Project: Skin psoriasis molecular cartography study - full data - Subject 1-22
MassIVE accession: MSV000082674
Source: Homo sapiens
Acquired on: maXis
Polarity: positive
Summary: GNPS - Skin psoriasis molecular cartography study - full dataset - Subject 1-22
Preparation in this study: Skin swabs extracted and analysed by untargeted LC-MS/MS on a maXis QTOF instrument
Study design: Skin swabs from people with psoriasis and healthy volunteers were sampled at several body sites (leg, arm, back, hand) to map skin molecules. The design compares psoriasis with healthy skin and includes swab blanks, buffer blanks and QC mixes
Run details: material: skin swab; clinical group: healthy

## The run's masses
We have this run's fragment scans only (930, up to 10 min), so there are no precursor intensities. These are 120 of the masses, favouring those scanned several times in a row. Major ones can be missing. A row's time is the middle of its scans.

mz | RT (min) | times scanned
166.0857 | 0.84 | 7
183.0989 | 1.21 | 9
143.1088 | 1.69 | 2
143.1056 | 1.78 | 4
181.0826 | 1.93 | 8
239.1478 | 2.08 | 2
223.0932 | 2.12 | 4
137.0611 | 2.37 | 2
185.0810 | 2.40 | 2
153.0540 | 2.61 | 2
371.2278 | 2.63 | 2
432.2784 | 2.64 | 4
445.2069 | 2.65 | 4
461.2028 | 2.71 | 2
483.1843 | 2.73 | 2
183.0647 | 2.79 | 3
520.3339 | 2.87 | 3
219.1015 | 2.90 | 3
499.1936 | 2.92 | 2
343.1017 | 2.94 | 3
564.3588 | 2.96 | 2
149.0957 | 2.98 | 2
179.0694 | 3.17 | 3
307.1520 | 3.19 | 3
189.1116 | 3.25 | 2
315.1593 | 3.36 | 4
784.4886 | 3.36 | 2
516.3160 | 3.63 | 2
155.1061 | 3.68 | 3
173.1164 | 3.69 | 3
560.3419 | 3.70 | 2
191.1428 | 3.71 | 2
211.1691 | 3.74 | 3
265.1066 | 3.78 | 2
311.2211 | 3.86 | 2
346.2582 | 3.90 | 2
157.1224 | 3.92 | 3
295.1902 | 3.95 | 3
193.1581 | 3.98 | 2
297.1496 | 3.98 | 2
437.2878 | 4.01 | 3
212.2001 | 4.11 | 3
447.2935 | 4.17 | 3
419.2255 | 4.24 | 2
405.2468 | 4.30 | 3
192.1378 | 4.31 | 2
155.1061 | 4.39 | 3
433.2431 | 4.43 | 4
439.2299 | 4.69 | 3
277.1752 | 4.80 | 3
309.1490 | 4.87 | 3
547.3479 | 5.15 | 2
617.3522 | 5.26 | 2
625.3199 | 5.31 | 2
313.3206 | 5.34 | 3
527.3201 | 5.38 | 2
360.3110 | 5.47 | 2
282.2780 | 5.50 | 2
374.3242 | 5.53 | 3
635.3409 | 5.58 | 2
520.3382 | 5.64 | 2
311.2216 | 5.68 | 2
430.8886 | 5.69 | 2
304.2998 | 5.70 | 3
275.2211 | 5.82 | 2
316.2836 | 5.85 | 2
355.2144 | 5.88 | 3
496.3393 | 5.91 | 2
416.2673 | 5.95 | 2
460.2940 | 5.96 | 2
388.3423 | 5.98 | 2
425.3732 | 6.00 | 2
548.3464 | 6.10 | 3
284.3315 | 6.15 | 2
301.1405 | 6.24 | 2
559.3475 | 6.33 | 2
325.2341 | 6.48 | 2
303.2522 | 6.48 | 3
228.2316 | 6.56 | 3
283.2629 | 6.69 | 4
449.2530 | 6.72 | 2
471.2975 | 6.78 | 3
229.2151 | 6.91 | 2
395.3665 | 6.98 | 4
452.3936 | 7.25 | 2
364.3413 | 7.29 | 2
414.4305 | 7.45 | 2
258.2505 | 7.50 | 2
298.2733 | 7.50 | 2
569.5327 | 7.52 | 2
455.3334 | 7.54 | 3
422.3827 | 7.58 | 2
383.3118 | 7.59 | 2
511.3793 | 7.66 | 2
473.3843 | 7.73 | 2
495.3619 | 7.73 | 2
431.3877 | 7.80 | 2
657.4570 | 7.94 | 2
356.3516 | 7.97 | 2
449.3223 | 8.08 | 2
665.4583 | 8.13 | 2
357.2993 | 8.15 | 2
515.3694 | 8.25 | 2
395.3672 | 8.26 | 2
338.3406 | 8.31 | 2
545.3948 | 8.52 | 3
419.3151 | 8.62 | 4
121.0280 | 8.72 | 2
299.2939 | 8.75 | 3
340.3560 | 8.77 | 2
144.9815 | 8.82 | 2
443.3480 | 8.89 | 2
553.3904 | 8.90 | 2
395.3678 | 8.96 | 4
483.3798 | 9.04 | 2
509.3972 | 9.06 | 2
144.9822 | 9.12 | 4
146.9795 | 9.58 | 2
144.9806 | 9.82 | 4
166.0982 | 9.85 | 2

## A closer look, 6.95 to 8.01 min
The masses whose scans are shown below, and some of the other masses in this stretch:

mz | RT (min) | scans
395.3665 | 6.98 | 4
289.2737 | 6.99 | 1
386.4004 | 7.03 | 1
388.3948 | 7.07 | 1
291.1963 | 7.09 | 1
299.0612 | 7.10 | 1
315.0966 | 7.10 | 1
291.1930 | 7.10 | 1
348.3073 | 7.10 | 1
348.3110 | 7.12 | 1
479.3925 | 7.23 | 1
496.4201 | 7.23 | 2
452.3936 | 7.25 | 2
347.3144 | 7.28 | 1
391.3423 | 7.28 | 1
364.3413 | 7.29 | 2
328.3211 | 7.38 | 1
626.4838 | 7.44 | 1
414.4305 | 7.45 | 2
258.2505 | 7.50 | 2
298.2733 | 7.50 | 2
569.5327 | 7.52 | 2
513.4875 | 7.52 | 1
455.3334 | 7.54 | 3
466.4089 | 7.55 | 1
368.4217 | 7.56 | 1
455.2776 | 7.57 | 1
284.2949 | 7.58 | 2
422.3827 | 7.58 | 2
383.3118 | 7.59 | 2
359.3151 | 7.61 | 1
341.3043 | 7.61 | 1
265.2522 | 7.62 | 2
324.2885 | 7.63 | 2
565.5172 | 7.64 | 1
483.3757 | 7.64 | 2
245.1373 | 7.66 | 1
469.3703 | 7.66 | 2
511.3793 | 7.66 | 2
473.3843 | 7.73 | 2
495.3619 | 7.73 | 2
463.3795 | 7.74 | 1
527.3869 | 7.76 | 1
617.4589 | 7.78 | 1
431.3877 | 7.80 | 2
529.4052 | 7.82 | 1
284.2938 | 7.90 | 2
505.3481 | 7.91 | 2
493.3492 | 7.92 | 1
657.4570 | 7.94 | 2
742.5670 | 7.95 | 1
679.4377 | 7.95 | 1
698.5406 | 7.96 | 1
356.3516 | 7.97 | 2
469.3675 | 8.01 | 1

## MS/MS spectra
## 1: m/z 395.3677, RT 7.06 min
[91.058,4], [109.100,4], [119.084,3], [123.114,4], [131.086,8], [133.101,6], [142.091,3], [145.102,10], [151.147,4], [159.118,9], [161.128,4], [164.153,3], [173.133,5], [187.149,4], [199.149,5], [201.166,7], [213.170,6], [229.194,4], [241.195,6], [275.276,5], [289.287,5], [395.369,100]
Best ion formula, uncertain: C29H47+.

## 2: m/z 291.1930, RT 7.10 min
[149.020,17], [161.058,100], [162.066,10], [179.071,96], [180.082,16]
The ion is C18H27O3+. This scan alone may not settle the call. Some main peaks are unassigned, so the spectrum may be mixed.

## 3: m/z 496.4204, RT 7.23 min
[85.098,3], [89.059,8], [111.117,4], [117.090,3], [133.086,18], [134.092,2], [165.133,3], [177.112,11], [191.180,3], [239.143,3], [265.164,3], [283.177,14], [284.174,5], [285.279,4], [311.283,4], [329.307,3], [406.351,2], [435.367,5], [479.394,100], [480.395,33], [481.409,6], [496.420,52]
Tentatively 3,6,9,12,15,18-Hexaoxadotriacontan-1-ol, CCCCCCCCCCCCCCOCCOCCOCCOCCOCCOCCO or a related isomer (C26H54O7, [M+NH4]+). Likely class: Organooxygen compounds.
Peak assignments: 496.420 = C26H58NO7+ precursor | 479.394 = C26H55O7+ loss of NH3 | 435.367 = C24H51O6+ loss of C2H7NO | 111.117 = C8H15+

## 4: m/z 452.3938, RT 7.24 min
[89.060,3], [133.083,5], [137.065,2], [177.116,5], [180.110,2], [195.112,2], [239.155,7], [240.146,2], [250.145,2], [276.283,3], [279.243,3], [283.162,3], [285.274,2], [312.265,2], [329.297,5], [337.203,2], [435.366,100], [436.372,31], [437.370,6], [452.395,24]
Best ion formula, uncertain: C24H54NO6+. Another ion of the same compound would help confirm this.
Peak assignments: 452.395 = C24H54NO6+ precursor | 435.366 = C24H51O6+ loss of NH3

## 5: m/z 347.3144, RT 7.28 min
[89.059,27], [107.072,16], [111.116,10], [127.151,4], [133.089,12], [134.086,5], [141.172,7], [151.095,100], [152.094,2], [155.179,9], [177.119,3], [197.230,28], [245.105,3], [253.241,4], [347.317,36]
Tentatively 2-[2-(2-tetradecoxyethoxy)ethoxy]ethanol, CCCCCCCCCCCCCCOCCOCCOCCO or a related isomer (C20H42O4, [M+H]+). Likely class: Organooxygen compounds. This scan alone may not settle the call.
Peak assignments: 347.317 = C20H43O4+ precursor | 155.179 = C11H23+ loss of C9H20O4 | 151.095 = C6H15O4+ loss of C14H28 | 111.116 = C8H15+

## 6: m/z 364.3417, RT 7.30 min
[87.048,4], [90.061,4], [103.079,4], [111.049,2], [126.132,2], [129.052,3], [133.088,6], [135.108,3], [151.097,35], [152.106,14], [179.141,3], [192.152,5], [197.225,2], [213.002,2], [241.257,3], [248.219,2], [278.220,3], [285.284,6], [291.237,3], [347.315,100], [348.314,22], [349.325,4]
Elutes with scan 5, and together they fit one molecule, C20H42O4, as [M+H]+ there and [M+NH4]+ here. That would make the ion C20H46NO4+.
Chance of each structure for C20H42O4 [M+NH4]+: 2-[2-(2-tetradecoxyethoxy)ethoxy]ethanol, CCCCCCCCCCCCCCOCCOCCOCCO 0.36 | CC(C)CCCCCCCCCCCOCCOCCOCCO (in silico) 0.03 | something else 0.61
Peak assignments: 347.315 = C20H43O4+ loss of NH3 | 151.097 = C6H15O4+

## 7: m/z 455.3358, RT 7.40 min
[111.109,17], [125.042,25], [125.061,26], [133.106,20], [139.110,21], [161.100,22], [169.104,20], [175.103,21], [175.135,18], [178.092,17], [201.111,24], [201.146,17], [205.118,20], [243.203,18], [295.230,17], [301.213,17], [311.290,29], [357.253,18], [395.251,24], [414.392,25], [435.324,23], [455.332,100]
Best ion formula, uncertain: C24H48NaO6+. Another ion of the same compound would help confirm this. Some main peaks are unassigned, so the spectrum may be mixed.

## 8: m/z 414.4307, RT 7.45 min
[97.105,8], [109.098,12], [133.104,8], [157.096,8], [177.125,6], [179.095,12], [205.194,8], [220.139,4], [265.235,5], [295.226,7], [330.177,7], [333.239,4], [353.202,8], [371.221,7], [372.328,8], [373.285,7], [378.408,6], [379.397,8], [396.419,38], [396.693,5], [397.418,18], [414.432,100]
Best ion formula, uncertain: C26H56NO2+.

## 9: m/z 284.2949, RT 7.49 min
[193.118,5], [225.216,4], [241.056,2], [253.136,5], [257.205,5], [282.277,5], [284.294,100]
The ion is C18H38NO+.

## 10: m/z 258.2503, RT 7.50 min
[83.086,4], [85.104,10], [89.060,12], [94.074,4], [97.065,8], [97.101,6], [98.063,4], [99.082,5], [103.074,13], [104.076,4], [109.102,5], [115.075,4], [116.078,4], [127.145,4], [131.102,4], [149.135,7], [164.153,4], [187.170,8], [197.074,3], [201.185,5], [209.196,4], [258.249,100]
No confident match or formula.

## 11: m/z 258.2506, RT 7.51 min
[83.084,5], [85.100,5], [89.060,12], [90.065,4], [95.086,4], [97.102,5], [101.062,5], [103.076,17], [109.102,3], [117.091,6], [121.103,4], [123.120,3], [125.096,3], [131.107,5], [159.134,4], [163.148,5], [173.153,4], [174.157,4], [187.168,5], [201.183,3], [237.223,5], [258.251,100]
Unknown.

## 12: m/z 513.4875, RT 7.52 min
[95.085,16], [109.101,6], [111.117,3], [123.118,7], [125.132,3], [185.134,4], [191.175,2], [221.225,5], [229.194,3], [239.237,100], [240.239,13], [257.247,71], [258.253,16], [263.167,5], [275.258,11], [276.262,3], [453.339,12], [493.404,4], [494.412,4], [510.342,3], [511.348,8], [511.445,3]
The ion is C32H65O4+.
Peak assignments: 275.258 = C16H35O3+ | 257.247 = C16H33O2+ | 239.237 = C16H31O+ | 221.225 = C16H29+ | 109.101 = C8H13+ | 95.085 = C7H11+

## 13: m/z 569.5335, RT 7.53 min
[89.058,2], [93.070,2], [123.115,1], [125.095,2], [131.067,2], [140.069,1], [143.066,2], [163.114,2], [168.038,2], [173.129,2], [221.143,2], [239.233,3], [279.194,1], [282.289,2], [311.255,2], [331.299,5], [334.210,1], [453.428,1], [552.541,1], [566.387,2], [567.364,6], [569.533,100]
Low-mass fragments fit 93.070 C7H9+, 89.058 C4H9O2+. Possible markers: 89.058 (polyethylene glycol unit).

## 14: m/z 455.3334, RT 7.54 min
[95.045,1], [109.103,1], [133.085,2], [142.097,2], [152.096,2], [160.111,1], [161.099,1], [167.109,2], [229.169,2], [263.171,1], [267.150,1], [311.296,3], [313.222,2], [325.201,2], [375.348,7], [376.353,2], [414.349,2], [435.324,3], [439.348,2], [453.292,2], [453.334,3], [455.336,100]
Best ion formula, uncertain: C24H48NaO6+. Another ion of the same compound would help confirm this.

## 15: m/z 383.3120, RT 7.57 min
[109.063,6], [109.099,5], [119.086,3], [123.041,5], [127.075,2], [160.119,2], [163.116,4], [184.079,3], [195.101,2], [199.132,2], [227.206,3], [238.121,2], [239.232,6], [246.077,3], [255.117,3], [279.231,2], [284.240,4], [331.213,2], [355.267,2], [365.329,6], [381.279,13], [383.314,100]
Best ion formula, uncertain: C21H44NaO4+. Another ion of the same compound would help confirm this.

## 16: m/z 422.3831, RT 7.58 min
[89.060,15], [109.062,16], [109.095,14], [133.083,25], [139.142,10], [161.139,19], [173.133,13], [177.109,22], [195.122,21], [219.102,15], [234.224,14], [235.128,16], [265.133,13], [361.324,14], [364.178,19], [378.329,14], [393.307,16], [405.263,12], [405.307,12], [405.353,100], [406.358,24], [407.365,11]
Likely formula C23H48O5 ([M+NH4]+, ion C23H52NO5+).

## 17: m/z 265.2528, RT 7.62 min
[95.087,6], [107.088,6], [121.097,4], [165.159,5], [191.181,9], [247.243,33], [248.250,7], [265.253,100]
Best ion formula, uncertain: C18H33O+. This scan alone may not settle the call.
Peak assignments: 265.253 = C18H33O+ precursor | 247.243 = C18H31+ loss of H2O

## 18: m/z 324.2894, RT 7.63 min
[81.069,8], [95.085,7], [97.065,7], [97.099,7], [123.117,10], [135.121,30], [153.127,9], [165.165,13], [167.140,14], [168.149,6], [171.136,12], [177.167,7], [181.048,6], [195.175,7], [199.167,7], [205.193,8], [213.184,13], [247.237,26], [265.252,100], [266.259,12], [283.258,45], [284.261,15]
The ion is C20H38NO2+. This scan alone may not settle the call.

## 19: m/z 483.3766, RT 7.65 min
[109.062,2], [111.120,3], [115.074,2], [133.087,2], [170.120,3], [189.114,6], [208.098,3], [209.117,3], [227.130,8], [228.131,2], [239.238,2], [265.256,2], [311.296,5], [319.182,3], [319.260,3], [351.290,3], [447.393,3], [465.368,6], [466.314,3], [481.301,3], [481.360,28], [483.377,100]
Precursor loses H2O to 465.368. Candidate ion formulas, none certain: C27H51N2O5+ 0.34.

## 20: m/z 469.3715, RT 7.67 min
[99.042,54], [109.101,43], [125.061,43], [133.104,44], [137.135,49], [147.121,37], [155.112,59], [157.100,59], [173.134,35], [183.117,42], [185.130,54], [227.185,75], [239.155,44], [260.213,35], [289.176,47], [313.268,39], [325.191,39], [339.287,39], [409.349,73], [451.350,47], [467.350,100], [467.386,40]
Precursor loses C2H4O2 to 409.349. Low-mass fragments fit 109.101 C8H13+.

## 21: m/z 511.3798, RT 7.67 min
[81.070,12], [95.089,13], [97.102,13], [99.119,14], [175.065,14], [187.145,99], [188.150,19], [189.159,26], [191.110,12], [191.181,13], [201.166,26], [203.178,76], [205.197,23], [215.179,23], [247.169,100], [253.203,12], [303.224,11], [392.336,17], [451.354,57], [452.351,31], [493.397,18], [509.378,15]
Best ion formula, uncertain: C33H51O4+. Some main peaks are unassigned, so the spectrum may be mixed.

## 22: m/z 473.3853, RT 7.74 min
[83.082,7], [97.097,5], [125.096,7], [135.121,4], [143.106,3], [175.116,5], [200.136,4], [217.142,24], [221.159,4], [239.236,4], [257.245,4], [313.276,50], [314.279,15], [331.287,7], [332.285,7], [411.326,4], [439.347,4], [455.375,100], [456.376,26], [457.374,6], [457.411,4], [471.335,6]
Best ion formula, uncertain: C27H53O6+.
Peak assignments: 455.375 = C27H51O5+ loss of H2O | 313.276 = C19H37O3+ loss of C8H16O3 | 257.245 = C16H33O2+ | 239.236 = C16H31O+ | 217.142 = C11H21O4+ | 125.096 = C8H13O+

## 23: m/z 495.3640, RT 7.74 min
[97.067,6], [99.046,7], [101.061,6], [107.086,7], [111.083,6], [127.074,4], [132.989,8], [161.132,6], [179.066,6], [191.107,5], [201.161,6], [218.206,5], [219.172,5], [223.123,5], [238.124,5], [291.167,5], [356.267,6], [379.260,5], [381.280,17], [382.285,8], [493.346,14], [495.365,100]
The ion is C27H52NaO6+. Another ion of the same compound would help confirm this.

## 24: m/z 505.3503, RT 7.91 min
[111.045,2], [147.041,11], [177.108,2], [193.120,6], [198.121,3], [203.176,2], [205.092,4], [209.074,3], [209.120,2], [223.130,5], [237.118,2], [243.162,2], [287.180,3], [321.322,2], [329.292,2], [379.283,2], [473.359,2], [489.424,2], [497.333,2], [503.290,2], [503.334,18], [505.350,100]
Best ion formula, uncertain: C28H50NaO6+.

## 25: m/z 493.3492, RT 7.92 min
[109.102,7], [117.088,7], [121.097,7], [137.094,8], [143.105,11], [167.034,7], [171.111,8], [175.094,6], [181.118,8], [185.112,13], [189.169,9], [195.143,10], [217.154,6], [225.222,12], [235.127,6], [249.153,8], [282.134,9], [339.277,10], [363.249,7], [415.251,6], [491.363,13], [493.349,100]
Best ion formula, uncertain: C27H50NaO6+. This spectrum alone may not be enough to confirm it.

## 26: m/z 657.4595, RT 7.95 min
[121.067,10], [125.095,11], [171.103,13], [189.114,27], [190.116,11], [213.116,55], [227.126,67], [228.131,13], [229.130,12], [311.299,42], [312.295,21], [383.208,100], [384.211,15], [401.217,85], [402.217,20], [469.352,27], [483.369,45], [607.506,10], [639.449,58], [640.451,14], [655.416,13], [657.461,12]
Best ion formula, uncertain: C36H65O10+.
Peak assignments: 657.461 = C36H65O10+ precursor | 639.449 = C36H63O9+ loss of H2O | 483.369 = C28H51O6+ loss of C8H14O4 | 469.352 = C27H49O6+ loss of C9H16O4 | 401.217 = C20H33O8+ | 383.208 = C20H31O7+ | 227.126 = C12H19O4+ | 125.095 = C8H13O+

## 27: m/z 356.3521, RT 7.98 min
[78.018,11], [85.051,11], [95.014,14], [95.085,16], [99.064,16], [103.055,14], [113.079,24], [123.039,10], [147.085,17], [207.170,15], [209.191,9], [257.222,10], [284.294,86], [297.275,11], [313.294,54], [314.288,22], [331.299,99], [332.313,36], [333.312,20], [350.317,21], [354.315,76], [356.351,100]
Best ion formula, uncertain: C22H46NO2+. Some main peaks are unassigned, so the spectrum may be mixed.

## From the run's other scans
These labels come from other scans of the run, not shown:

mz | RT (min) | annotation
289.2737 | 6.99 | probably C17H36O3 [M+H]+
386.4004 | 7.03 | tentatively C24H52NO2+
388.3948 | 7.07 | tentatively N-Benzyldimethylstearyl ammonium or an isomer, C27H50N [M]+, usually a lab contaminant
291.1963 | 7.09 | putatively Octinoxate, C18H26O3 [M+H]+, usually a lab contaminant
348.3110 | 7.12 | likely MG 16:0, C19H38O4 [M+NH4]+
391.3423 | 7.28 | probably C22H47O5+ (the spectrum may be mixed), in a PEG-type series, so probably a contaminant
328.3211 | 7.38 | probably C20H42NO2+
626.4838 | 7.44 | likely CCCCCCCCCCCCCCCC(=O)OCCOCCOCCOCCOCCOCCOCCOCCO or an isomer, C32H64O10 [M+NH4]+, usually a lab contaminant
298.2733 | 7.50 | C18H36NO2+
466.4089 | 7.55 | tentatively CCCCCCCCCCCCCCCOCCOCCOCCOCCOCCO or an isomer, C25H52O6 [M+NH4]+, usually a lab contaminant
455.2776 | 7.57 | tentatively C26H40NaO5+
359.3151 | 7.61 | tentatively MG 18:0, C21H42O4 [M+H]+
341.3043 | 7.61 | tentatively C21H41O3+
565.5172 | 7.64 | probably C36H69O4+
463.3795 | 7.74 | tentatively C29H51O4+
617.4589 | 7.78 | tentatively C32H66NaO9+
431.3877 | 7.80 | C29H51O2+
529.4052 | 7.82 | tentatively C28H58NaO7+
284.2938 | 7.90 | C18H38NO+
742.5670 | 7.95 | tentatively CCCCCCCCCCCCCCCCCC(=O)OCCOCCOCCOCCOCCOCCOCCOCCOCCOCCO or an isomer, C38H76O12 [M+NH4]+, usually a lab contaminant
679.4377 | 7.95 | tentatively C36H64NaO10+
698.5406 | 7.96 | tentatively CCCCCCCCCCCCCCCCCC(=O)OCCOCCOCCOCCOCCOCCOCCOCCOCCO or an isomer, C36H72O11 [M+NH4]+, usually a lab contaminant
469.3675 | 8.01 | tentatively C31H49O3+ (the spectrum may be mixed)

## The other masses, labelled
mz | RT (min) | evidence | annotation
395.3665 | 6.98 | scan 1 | tentatively C29H47+
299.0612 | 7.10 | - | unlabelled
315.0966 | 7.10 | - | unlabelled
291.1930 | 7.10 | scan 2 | probably C18H27O3+ (the spectrum may be mixed)
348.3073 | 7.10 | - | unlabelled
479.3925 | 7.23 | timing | probably [M+H]+ of the molecule that gives 496.4201 (tentatively 3,6,9,12,15,18-Hexaoxadotriacontan-1-ol or an isomer), usually a lab contaminant
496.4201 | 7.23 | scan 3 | tentatively 3,6,9,12,15,18-Hexaoxadotriacontan-1-ol or an isomer, C26H54O7 [M+NH4]+, usually a lab contaminant
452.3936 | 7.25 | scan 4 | tentatively C24H54NO6+, in a PEG-type series, so probably a contaminant
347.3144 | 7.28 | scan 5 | tentatively 2-[2-(2-tetradecoxyethoxy)ethoxy]ethanol or an isomer, C20H42O4 [M+H]+, usually a lab contaminant
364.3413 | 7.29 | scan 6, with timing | probably [M+NH4]+ of the molecule that gives 347.3144 (tentatively 2-[2-(2-tetradecoxyethoxy)ethoxy]ethanol or an isomer), usually a lab contaminant
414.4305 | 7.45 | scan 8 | tentatively C26H56NO2+
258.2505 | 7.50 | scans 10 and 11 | unlabelled
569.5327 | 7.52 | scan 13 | unlabelled
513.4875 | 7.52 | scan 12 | C32H65O4+
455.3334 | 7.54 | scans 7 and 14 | tentatively C24H48NaO6+ (the spectrum may be mixed)
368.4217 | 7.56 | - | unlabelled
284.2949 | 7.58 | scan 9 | probably C18H38NO+
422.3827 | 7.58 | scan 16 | probably C23H48O5 [M+NH4]+
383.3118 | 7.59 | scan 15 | tentatively C21H44NaO4+
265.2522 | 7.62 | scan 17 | tentatively C18H33O+
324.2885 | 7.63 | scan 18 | probably C20H38NO2+
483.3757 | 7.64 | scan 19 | unlabelled
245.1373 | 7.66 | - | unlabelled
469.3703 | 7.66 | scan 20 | unlabelled
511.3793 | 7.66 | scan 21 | tentatively C33H51O4+ (the spectrum may be mixed)
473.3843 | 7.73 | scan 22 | tentatively C27H53O6+
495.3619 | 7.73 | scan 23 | probably C27H52NaO6+
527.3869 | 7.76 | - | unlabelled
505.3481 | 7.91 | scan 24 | tentatively C28H50NaO6+
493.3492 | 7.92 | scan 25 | tentatively C27H50NaO6+
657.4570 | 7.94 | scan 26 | tentatively C36H65O10+
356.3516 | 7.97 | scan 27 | tentatively C22H46NO2+ (the spectrum may be mixed)

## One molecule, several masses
- At 7.23 min, 2 masses probably come from one molecule, tentatively 3,6,9,12,15,18-Hexaoxadotriacontan-1-ol or an isomer (C26H54O7), usually a lab contaminant: 496.4201 [M+NH4]+ and 479.3925 [M+H]+.
- At 7.28 min, 2 masses probably come from one molecule, tentatively 2-[2-(2-tetradecoxyethoxy)ethoxy]ethanol or an isomer (C20H42O4), usually a lab contaminant: 347.3144 [M+H]+ and 364.3413 [M+NH4]+.